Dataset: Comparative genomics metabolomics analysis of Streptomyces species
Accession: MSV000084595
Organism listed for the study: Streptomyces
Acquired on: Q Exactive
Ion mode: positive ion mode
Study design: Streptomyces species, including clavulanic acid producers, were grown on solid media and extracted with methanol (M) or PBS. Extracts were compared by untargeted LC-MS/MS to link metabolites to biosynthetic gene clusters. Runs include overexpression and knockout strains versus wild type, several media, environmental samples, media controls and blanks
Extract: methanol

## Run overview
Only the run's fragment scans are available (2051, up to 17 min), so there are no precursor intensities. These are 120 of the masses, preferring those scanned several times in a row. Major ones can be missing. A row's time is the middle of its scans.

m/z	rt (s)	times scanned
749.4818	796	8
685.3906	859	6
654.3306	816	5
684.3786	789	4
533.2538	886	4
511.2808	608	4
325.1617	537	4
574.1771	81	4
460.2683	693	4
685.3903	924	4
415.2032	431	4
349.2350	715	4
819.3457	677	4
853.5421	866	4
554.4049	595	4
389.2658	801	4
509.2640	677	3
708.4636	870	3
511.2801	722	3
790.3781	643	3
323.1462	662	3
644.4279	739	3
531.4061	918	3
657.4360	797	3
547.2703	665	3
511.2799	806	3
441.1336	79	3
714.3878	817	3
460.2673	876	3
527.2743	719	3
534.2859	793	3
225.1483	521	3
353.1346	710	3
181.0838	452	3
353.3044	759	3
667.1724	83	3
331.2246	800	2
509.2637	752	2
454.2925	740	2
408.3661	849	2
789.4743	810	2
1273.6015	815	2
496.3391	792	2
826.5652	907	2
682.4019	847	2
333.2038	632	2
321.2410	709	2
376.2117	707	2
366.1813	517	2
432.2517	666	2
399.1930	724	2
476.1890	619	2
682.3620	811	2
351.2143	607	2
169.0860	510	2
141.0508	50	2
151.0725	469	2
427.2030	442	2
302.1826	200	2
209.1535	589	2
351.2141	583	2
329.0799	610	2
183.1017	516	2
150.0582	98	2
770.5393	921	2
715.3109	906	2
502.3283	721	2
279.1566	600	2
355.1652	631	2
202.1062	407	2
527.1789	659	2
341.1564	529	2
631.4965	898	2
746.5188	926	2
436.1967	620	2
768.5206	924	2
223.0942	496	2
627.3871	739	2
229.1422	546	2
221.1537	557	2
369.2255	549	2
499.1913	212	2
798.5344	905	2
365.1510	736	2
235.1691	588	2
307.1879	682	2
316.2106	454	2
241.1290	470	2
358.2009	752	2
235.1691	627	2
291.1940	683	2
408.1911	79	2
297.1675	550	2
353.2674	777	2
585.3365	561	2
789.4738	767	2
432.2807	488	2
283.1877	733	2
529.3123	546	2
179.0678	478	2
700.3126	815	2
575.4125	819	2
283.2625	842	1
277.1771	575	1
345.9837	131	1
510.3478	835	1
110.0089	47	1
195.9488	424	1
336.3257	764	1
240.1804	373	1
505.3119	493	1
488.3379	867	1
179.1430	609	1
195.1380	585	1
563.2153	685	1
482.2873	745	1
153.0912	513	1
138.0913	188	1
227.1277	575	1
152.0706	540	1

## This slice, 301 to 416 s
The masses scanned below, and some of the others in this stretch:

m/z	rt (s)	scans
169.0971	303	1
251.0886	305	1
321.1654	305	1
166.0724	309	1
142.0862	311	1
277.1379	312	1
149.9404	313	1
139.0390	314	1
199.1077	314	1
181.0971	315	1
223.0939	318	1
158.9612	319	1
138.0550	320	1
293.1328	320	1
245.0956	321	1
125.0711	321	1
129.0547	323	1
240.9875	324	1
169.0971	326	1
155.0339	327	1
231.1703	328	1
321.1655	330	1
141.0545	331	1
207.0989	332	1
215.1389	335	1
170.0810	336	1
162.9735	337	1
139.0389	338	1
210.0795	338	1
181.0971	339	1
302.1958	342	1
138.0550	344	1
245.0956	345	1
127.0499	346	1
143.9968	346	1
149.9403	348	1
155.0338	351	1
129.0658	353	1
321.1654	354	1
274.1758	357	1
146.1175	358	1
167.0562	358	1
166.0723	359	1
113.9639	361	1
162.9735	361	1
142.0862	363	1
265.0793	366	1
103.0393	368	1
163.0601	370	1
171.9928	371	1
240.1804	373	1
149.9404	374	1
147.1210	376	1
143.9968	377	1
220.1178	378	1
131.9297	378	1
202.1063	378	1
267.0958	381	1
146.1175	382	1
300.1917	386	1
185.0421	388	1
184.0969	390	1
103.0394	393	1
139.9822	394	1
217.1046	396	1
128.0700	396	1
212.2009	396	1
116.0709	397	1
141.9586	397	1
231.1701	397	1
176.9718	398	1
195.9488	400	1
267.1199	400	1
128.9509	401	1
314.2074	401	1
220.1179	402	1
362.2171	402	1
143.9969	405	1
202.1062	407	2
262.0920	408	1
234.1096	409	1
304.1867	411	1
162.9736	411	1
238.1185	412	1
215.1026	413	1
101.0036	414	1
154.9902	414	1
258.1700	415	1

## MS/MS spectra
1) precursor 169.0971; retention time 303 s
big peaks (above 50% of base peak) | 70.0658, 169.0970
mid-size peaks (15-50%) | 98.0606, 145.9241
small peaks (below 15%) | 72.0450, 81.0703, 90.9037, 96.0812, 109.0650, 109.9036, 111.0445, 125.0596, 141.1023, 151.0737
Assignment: The ion is C8H13N2O2+.
Peak assignments:
  169.0970 precursor
  141.1023 C7H13N2O+
  125.0596 C7H9O2+
  111.0445 C6H7O2+
  109.0650 C7H9O+
  98.0606 C5H8NO+
  96.0812 C6H10N+
  81.0703 C6H9+
  72.0450 C3H6NO+
  70.0658 C4H8N+

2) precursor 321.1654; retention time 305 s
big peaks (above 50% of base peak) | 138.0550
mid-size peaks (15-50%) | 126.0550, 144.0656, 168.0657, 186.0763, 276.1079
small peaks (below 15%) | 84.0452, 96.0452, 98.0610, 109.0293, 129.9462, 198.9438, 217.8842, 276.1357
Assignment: The ion is C13H25N2O7+. Likely class: Organooxygen compounds.
Peak assignments:
  276.1079 C11H18NO7+
  186.0763 C8H12NO4+
  168.0657 C8H10NO3+
  144.0656 C6H10NO3+
  138.0550 C7H8NO2+
  126.0550 C6H8NO2+
  98.0610 C5H8NO+
  96.0452 C5H6NO+
  84.0452 C4H6NO+

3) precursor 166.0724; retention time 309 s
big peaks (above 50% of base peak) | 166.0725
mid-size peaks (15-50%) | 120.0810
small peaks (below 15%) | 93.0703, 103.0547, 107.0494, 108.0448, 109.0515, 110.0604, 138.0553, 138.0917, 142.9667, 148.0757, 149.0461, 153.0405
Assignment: Ion formula probably C6H8N5O+.

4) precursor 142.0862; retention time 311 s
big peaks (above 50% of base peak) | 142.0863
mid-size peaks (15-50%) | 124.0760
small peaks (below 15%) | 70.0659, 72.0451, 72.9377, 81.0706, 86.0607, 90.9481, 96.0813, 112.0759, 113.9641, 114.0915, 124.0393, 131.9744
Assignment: Ion formula probably C7H12NO2+.
Peak assignments:
  142.0863 precursor
  124.0760 C7H10NO+
  114.0915 C6H12NO+
  112.0759 C6H10NO+
  96.0813 C6H10N+
  86.0607 C4H8NO+
  81.0706 C6H9+
  72.0451 C3H6NO+
  70.0659 C4H8N+

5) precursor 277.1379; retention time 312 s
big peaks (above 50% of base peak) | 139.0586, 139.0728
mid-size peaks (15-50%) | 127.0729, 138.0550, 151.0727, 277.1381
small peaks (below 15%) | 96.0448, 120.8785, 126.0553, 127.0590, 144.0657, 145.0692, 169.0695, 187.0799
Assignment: Ion formula probably C8H13N12+. This ion alone may not settle the call.

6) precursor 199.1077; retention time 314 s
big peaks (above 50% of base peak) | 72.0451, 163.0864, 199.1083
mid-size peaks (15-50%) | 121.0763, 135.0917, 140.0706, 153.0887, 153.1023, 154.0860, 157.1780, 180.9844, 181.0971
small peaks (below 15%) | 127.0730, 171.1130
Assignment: The ion is C9H15N2O3+.
Chance of each structure for C9H14N2O3 [M+H]+:
  2-Methyl-3-(2',3',4'-trihydroxybutyl)pyrazine, Cc1nccnc1CC(O)C(O)CO (23%)
  not listed (77%)
Peak assignments:
  199.1083 precursor
  181.0971 C9H13N2O2+
  171.1130 C8H15N2O2+
  163.0864 C9H11N2O+
  154.0860 C8H12NO2+
  153.1023 C8H13N2O+
  140.0706 C7H10NO2+
  135.0917 C8H11N2+
  121.0763 C7H9N2+
  72.0451 C3H6NO+

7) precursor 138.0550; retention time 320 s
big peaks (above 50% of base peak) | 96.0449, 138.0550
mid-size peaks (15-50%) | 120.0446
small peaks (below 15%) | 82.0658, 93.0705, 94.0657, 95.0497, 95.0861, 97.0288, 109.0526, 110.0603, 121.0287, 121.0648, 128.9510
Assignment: The ion is C7H8NO2+.
Peak assignments:
  138.0550 precursor
  121.0287 C7H5O2+
  120.0446 C7H6NO+
  110.0603 C6H8NO+
  97.0288 C5H5O2+
  96.0449 C5H6NO+
  95.0497 C6H7O+
  94.0657 C6H8N+
  82.0658 C5H8N+

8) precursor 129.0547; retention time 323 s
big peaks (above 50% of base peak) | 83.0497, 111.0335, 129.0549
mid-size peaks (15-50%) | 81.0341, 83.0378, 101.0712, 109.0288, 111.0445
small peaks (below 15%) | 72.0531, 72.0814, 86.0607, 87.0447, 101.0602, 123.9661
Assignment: C6H9O3+; most likely C6H8O3 as [M+H]+. No structure assigned.

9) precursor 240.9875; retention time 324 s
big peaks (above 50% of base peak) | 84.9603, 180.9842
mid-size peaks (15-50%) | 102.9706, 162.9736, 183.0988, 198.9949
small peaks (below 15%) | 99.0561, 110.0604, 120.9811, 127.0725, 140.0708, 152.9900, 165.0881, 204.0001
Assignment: Reads as inorganic or metal-containing ion.

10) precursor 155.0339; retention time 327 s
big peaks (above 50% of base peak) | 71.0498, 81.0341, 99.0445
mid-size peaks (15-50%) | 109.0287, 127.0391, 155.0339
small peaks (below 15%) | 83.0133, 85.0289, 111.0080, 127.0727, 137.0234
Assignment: Neutral formula C7H6O4 ([M+H]+); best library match patulin, SMILES C1(=O)C=C2C(=CCOC2O)O1.
Peak assignments:
  155.0339 precursor
  137.0234 C7H5O3+
  127.0391 C6H7O3+
  111.0080 C5H3O3+
  109.0287 C6H5O2+
  99.0445 C5H7O2+
  85.0289 C4H5O2+
  83.0133 C4H3O2+
  81.0341 C5H5O+
  71.0498 C4H7O+

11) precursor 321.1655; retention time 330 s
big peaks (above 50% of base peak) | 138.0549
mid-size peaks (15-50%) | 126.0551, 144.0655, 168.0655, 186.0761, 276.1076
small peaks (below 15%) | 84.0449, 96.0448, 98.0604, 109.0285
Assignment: The ion is C13H25N2O7+.
Peak assignments:
  276.1076 C11H18NO7+
  186.0761 C8H12NO4+
  168.0655 C8H10NO3+
  144.0655 C6H10NO3+
  138.0549 C7H8NO2+
  126.0551 C6H8NO2+
  98.0604 C5H8NO+
  96.0448 C5H6NO+
  84.0449 C4H6NO+

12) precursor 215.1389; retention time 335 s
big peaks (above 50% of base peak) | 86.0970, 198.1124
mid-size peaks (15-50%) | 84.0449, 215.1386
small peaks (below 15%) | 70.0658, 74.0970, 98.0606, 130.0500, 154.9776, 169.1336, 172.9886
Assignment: C10H19N2O3+; most likely C10H18N2O3 as [M+H]+. No structure assigned.
Chance of each structure for C10H18N2O3 [M+H]+:
  2-amino-5-oxo-5-piperidin-1-ylpentanoic acid, NC(CCC(=O)N1CCCCC1)C(=O)O (in silico) (13%)
  not listed (87%)
Peak assignments:
  215.1386 precursor
  198.1124 C10H16NO3+
  169.1336 C9H17N2O+
  130.0500 C5H8NO3+
  86.0970 C5H12N+
  84.0449 C4H6NO+
  70.0658 C4H8N+

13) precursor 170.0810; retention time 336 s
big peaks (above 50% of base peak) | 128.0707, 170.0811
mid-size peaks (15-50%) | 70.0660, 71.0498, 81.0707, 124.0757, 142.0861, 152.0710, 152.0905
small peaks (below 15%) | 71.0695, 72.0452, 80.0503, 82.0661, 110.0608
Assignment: The ion is C8H12NO3+.
Peak assignments:
  170.0811 precursor
  152.0710 C8H10NO2+
  142.0861 C7H12NO2+
  128.0707 C6H10NO2+
  124.0757 C7H10NO+
  110.0608 C6H8NO+
  82.0661 C5H8N+
  81.0707 C6H9+
  80.0503 C5H6N+
  72.0452 C3H6NO+
  71.0498 C4H7O+
  70.0660 C4H8N+

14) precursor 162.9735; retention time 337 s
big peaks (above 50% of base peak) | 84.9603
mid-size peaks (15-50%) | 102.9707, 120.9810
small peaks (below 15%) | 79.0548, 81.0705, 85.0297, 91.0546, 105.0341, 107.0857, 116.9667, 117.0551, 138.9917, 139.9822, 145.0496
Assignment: Probably not a sample metabolite as such: calcium adduct ion, CaC3H7O3S+.

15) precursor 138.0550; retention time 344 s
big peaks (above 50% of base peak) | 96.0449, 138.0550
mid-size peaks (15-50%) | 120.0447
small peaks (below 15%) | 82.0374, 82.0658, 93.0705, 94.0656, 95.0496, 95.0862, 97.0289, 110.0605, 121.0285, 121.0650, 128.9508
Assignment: The ion is C7H8NO2+.
Peak assignments:
  138.0550 precursor
  121.0285 C7H5O2+
  120.0447 C7H6NO+
  110.0605 C6H8NO+
  97.0289 C5H5O2+
  96.0449 C5H6NO+
  95.0496 C6H7O+
  94.0656 C6H8N+
  82.0658 C5H8N+

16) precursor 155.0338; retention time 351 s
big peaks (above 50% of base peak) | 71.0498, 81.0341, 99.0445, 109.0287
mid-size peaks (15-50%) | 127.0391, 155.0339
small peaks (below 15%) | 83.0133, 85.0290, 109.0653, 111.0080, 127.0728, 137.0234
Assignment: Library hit: patulin; C7H6O4; [M+H]+; C12=CC(=O)OC1=CCOC2O.
Peak assignments:
  155.0339 precursor
  137.0234 C7H5O3+
  127.0391 C6H7O3+
  111.0080 C5H3O3+
  109.0287 C6H5O2+
  99.0445 C5H7O2+
  85.0290 C4H5O2+
  83.0133 C4H3O2+
  81.0341 C5H5O+
  71.0498 C4H7O+

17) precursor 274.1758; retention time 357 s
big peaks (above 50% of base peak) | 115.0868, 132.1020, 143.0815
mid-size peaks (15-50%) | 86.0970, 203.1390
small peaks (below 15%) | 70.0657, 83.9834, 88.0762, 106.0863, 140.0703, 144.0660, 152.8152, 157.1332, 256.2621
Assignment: C12H24N3O4+; most likely C12H23N3O4 as [M+H]+. No structure assigned.
Chance of each structure for C12H23N3O4 [M+H]+:
  Ala-Ala-Leu, CC(C)CC(NC(=O)C(C)NC(=O)C(C)N)C(=O)O (19%)
  Ala-Ala-Ile, CCC(C)C(NC(=O)C(C)NC(=O)C(C)N)C(=O)O (14%)
  not listed (67%)
Peak assignments:
  203.1390 C9H19N2O3+
  157.1332 C8H17N2O+
  143.0815 C6H11N2O2+
  132.1020 C6H14NO2+
  115.0868 C5H11N2O+
  106.0863 C4H12NO2+
  88.0762 C4H10NO+
  86.0970 C5H12N+
  70.0657 C4H8N+

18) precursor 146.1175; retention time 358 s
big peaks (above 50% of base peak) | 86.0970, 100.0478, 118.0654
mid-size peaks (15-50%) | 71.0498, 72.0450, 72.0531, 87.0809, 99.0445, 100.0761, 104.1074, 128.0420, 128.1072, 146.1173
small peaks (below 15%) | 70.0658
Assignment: The ion is C7H16NO2+.
Peak assignments:
  146.1173 precursor
  128.1072 C7H14NO+
  104.1074 C5H14NO+
  100.0761 C5H10NO+
  87.0809 C5H11O+
  86.0970 C5H12N+
  72.0450 C3H6NO+
  71.0498 C4H7O+
  70.0658 C4H8N+

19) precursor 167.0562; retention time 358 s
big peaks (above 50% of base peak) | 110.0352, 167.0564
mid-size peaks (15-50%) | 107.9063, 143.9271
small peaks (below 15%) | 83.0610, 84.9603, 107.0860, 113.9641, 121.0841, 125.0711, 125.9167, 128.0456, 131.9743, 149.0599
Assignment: C6H7N4O2+; most likely C6H6N4O2 as [M+H]+. No structure assigned.

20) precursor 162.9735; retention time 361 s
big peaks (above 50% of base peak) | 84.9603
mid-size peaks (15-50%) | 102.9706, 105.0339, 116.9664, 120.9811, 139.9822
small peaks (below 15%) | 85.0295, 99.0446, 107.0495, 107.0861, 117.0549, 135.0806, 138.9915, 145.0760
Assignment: Probably not a sample metabolite as such: calcium adduct ion, CaC3H7O3S+.

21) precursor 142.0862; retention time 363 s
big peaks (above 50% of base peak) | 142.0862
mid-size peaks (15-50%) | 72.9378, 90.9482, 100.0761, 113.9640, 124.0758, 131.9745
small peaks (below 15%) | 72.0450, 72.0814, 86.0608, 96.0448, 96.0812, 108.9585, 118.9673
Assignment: The ion is C7H12NO2+.
Peak assignments:
  142.0862 precursor
  124.0758 C7H10NO+
  100.0761 C5H10NO+
  96.0812 C6H10N+
  96.0448 C5H6NO+
  86.0608 C4H8NO+
  72.0814 C4H10N+
  72.0450 C3H6NO+

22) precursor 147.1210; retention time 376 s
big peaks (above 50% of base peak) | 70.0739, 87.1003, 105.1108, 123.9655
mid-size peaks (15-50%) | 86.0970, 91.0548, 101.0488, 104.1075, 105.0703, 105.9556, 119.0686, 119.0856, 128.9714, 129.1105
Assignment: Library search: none. Formula: undetermined. Neutral losses: H2O to 129.1105, C2H2O to 105.1108, C2H4O2 to 87.1003.

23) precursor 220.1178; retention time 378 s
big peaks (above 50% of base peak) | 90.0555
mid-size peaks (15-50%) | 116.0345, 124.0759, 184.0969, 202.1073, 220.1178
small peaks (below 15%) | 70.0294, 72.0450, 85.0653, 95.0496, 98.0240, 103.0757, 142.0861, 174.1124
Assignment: [M+H]+, C9H17NO5, CC(C)(CO)C(O)C(=O)NCCC(=O)O, pantothenic acid [level 2] A positional isomer or stereoisomer could give the same spectrum.
Peak assignments:
  220.1178 precursor
  202.1073 C9H16NO4+
  184.0969 C9H14NO3+
  174.1124 C8H16NO3+
  142.0861 C7H12NO2+
  124.0759 C7H10NO+
  116.0345 C4H6NO3+ (*C(=O)NCCC(=O)O)
  103.0757 C5H11O2+ (*C(O)C(C)(C)CO)
  98.0240 C4H4NO2+
  95.0496 C6H7O+
  90.0555 C3H8NO2+
  85.0653 C5H9O+
  72.0450 C3H6NO+
  70.0294 C3H4NO+

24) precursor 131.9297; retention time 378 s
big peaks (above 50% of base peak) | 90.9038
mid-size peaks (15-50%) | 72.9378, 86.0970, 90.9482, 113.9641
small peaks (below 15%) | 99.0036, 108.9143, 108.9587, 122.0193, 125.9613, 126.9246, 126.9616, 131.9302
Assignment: Reads as inorganic or metal-containing ion.

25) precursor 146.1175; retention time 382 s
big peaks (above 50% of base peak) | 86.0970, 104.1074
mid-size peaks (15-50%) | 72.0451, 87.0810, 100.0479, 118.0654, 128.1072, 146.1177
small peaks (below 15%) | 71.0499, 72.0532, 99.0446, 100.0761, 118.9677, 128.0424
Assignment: The ion is C7H16NO2+.
Peak assignments:
  146.1177 precursor
  128.1072 C7H14NO+
  104.1074 C5H14NO+
  100.0761 C5H10NO+
  87.0810 C5H11O+
  86.0970 C5H12N+
  72.0451 C3H6NO+
  71.0499 C4H7O+

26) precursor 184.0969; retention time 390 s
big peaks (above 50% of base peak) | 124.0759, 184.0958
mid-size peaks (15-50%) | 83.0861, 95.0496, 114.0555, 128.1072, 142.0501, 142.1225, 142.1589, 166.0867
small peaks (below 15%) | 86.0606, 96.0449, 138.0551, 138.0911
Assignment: The ion is C9H14NO3+.
Peak assignments:
  184.0958 precursor
  166.0867 C9H12NO2+
  142.0501 C6H8NO3+
  138.0911 C8H12NO+
  138.0551 C7H8NO2+
  128.1072 C7H14NO+
  124.0759 C7H10NO+
  114.0555 C5H8NO2+
  96.0449 C5H6NO+
  95.0496 C6H7O+
  86.0606 C4H8NO+
  83.0861 C6H11+

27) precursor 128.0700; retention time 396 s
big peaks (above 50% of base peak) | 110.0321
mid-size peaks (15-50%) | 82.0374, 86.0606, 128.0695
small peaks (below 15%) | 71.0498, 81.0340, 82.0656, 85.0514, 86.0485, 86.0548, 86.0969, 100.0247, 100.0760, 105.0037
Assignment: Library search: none. Formula: undetermined. Neutral losses: C2H2O to 86.0606. Fragments with one fitting formula: 86.0606 C4H8NO+, 81.0340 C5H5O+, 71.0498 C4H7O+.

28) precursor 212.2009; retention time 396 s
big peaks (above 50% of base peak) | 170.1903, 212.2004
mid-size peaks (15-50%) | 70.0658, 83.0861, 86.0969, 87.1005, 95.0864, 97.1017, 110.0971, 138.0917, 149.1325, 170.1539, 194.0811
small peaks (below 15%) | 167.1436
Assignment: C13H26NO+; most likely C13H25NO as [M+H]+. No structure assigned.
Chance of each structure for C13H25NO [M+H]+:
  N-undec-10-enylacetamide, C=CCCCCCCCCCNC(C)=O (11%)
  not listed (89%)
Peak assignments:
  212.2004 precursor
  170.1903 C11H24N+
  170.1539 C10H20NO+
  167.1436 C11H19O+
  149.1325 C11H17+
  110.0971 C7H12N+
  97.1017 C7H13+
  95.0864 C7H11+
  86.0969 C5H12N+
  83.0861 C6H11+
  70.0658 C4H8N+

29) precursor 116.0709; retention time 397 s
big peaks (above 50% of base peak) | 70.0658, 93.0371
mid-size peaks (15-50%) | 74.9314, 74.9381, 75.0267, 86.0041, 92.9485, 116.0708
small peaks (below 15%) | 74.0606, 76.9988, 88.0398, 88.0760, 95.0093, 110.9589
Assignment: C5H10NO2+; most likely C5H9NO2 as [M+H]+. No structure assigned. Much of the strong signal is not assigned to this ion.

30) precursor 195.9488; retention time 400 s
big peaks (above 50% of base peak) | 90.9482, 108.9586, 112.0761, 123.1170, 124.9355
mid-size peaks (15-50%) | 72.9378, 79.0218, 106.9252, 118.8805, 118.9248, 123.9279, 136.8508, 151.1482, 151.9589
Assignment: Reads as inorganic or metal-containing ion.

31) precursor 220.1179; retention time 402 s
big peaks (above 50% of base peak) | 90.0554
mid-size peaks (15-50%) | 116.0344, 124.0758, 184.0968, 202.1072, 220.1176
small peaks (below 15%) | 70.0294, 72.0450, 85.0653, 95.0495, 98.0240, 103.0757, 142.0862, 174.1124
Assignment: [M+H]+ of pantothenic acid (C9H17NO5); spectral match. CC(C)(CO)C(O)C(=O)NCCC(=O)O.
Peak assignments:
  220.1176 precursor
  202.1072 C9H16NO4+
  184.0968 C9H14NO3+
  174.1124 C8H16NO3+
  142.0862 C7H12NO2+
  124.0758 C7H10NO+
  116.0344 C4H6NO3+ (*C(=O)NCCC(=O)O)
  103.0757 C5H11O2+ (*C(O)C(C)(C)CO)
  98.0240 C4H4NO2+
  95.0495 C6H7O+
  90.0554 C3H8NO2+
  85.0653 C5H9O+
  72.0450 C3H6NO+
  70.0294 C3H4NO+

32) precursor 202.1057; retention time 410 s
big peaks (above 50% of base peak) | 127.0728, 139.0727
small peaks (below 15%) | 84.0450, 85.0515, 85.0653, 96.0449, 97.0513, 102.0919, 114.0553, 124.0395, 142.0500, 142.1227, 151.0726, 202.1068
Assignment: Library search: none. Formula: undetermined. Fragments with one fitting formula: 142.0500 C6H8NO3+.

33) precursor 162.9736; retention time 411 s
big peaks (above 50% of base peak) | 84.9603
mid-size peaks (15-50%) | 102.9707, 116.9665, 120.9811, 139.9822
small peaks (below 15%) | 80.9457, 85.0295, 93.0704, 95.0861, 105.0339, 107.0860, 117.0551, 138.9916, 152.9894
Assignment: Probably not a sample metabolite as such: calcium adduct ion, CaC3H7O3S+.

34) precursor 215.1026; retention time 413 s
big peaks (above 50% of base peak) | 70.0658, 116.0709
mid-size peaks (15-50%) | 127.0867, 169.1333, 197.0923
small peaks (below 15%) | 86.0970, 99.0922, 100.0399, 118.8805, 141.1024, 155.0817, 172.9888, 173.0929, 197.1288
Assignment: C9H15N2O4+; most likely C9H14N2O4 as [M+H]+. No structure assigned.
Chance of each structure for C9H14N2O4 [M+H]+:
  1-(2-acetamidoacetyl)pyrrolidine-2-carboxylic acid, CC(=O)NCC(=O)N1CCCC1C(=O)O (11%)
  not listed (89%)
Peak assignments:
  197.0923 C9H13N2O3+
  173.0929 C7H13N2O3+
  155.0817 C7H11N2O2+
  141.1024 C7H13N2O+
  127.0867 C6H11N2O+
  116.0709 C5H10NO2+
  100.0399 C4H6NO2+
  99.0922 C5H11N2+
  86.0970 C5H12N+
  70.0658 C4H8N+

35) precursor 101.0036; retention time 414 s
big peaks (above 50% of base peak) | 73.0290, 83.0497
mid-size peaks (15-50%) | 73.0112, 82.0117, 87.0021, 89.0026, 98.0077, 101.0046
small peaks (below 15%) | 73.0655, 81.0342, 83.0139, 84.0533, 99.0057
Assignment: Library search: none. Formula: undetermined.

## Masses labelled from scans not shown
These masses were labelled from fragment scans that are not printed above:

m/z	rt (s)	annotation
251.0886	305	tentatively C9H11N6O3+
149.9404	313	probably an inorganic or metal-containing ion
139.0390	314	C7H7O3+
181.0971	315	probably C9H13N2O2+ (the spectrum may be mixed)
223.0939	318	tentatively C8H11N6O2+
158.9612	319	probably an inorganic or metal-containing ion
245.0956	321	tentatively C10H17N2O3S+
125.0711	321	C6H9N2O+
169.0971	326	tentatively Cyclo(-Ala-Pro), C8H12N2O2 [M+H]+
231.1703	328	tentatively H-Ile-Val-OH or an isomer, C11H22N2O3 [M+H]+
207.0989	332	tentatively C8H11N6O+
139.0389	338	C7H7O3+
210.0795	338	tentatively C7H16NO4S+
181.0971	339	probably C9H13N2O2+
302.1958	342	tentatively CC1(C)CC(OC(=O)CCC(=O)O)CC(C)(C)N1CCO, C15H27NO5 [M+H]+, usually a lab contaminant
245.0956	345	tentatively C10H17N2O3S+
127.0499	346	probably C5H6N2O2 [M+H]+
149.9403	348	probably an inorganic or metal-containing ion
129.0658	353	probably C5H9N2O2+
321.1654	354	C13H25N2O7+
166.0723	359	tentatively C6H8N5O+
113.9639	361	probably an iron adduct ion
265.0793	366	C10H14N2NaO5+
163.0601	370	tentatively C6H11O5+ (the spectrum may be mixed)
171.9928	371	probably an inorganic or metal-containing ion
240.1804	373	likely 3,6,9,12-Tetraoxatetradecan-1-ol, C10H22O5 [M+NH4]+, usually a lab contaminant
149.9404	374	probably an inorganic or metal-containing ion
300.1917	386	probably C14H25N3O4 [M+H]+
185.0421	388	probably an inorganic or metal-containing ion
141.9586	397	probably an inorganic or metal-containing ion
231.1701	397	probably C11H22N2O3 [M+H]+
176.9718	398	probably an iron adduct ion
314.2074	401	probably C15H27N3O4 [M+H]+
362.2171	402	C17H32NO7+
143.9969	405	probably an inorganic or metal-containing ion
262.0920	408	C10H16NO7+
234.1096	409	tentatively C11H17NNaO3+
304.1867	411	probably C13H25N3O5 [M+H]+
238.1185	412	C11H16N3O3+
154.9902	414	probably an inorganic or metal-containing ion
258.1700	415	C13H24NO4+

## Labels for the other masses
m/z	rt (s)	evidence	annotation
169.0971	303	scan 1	C8H13N2O2+
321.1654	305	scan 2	C13H25N2O7+
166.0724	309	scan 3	tentatively C6H8N5O+
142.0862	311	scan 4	tentatively C7H12NO2+
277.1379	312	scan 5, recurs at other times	tentatively C8H13N12+ (perhaps background, or a peak's tail)
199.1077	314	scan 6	C9H15N2O3+
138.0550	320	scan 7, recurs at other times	C7H8NO2+ (perhaps background, or a peak's tail)
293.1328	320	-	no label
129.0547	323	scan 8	probably C6H8O3 [M+H]+
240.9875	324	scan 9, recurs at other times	probably an inorganic or metal-containing ion (perhaps background, or a peak's tail)
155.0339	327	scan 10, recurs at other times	putatively patulin, C7H6O4 [M+H]+ (perhaps background, or a peak's tail)
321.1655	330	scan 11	C13H25N2O7+
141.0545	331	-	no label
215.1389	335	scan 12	probably C10H18N2O3 [M+H]+
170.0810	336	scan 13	C8H12NO3+
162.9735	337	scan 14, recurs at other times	probably a calcium adduct ion (perhaps background, or a peak's tail)
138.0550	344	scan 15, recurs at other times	C7H8NO2+ (perhaps background, or a peak's tail)
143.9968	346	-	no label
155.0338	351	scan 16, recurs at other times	putatively patulin, C7H6O4 [M+H]+ (perhaps background, or a peak's tail)
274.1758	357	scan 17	probably C12H23N3O4 [M+H]+
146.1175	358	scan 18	C7H16NO2+
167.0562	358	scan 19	probably C6H6N4O2 [M+H]+
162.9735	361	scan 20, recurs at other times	probably a calcium adduct ion (perhaps background, or a peak's tail)
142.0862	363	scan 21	C7H12NO2+
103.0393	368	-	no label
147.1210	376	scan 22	no label
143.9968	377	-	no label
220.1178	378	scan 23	putatively pantothenic acid, C9H17NO5 [M+H]+
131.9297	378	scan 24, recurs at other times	probably an inorganic or metal-containing ion (perhaps background, or a peak's tail)
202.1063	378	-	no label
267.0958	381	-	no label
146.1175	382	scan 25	C7H16NO2+
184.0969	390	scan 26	C9H14NO3+
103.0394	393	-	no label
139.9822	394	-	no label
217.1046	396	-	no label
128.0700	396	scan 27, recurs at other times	no label (perhaps background, or a peak's tail)
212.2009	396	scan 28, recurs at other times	probably C13H25NO [M+H]+ (perhaps background, or a peak's tail)
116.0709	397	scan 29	probably C5H9NO2 [M+H]+ (the spectrum may be mixed)
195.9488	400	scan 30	probably an inorganic or metal-containing ion
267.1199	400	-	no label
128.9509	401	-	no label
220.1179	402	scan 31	putatively pantothenic acid, C9H17NO5 [M+H]+
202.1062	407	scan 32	no label
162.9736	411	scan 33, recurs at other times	probably a calcium adduct ion (perhaps background, or a peak's tail)
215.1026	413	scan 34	probably C9H14N2O4 [M+H]+
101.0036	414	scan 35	no label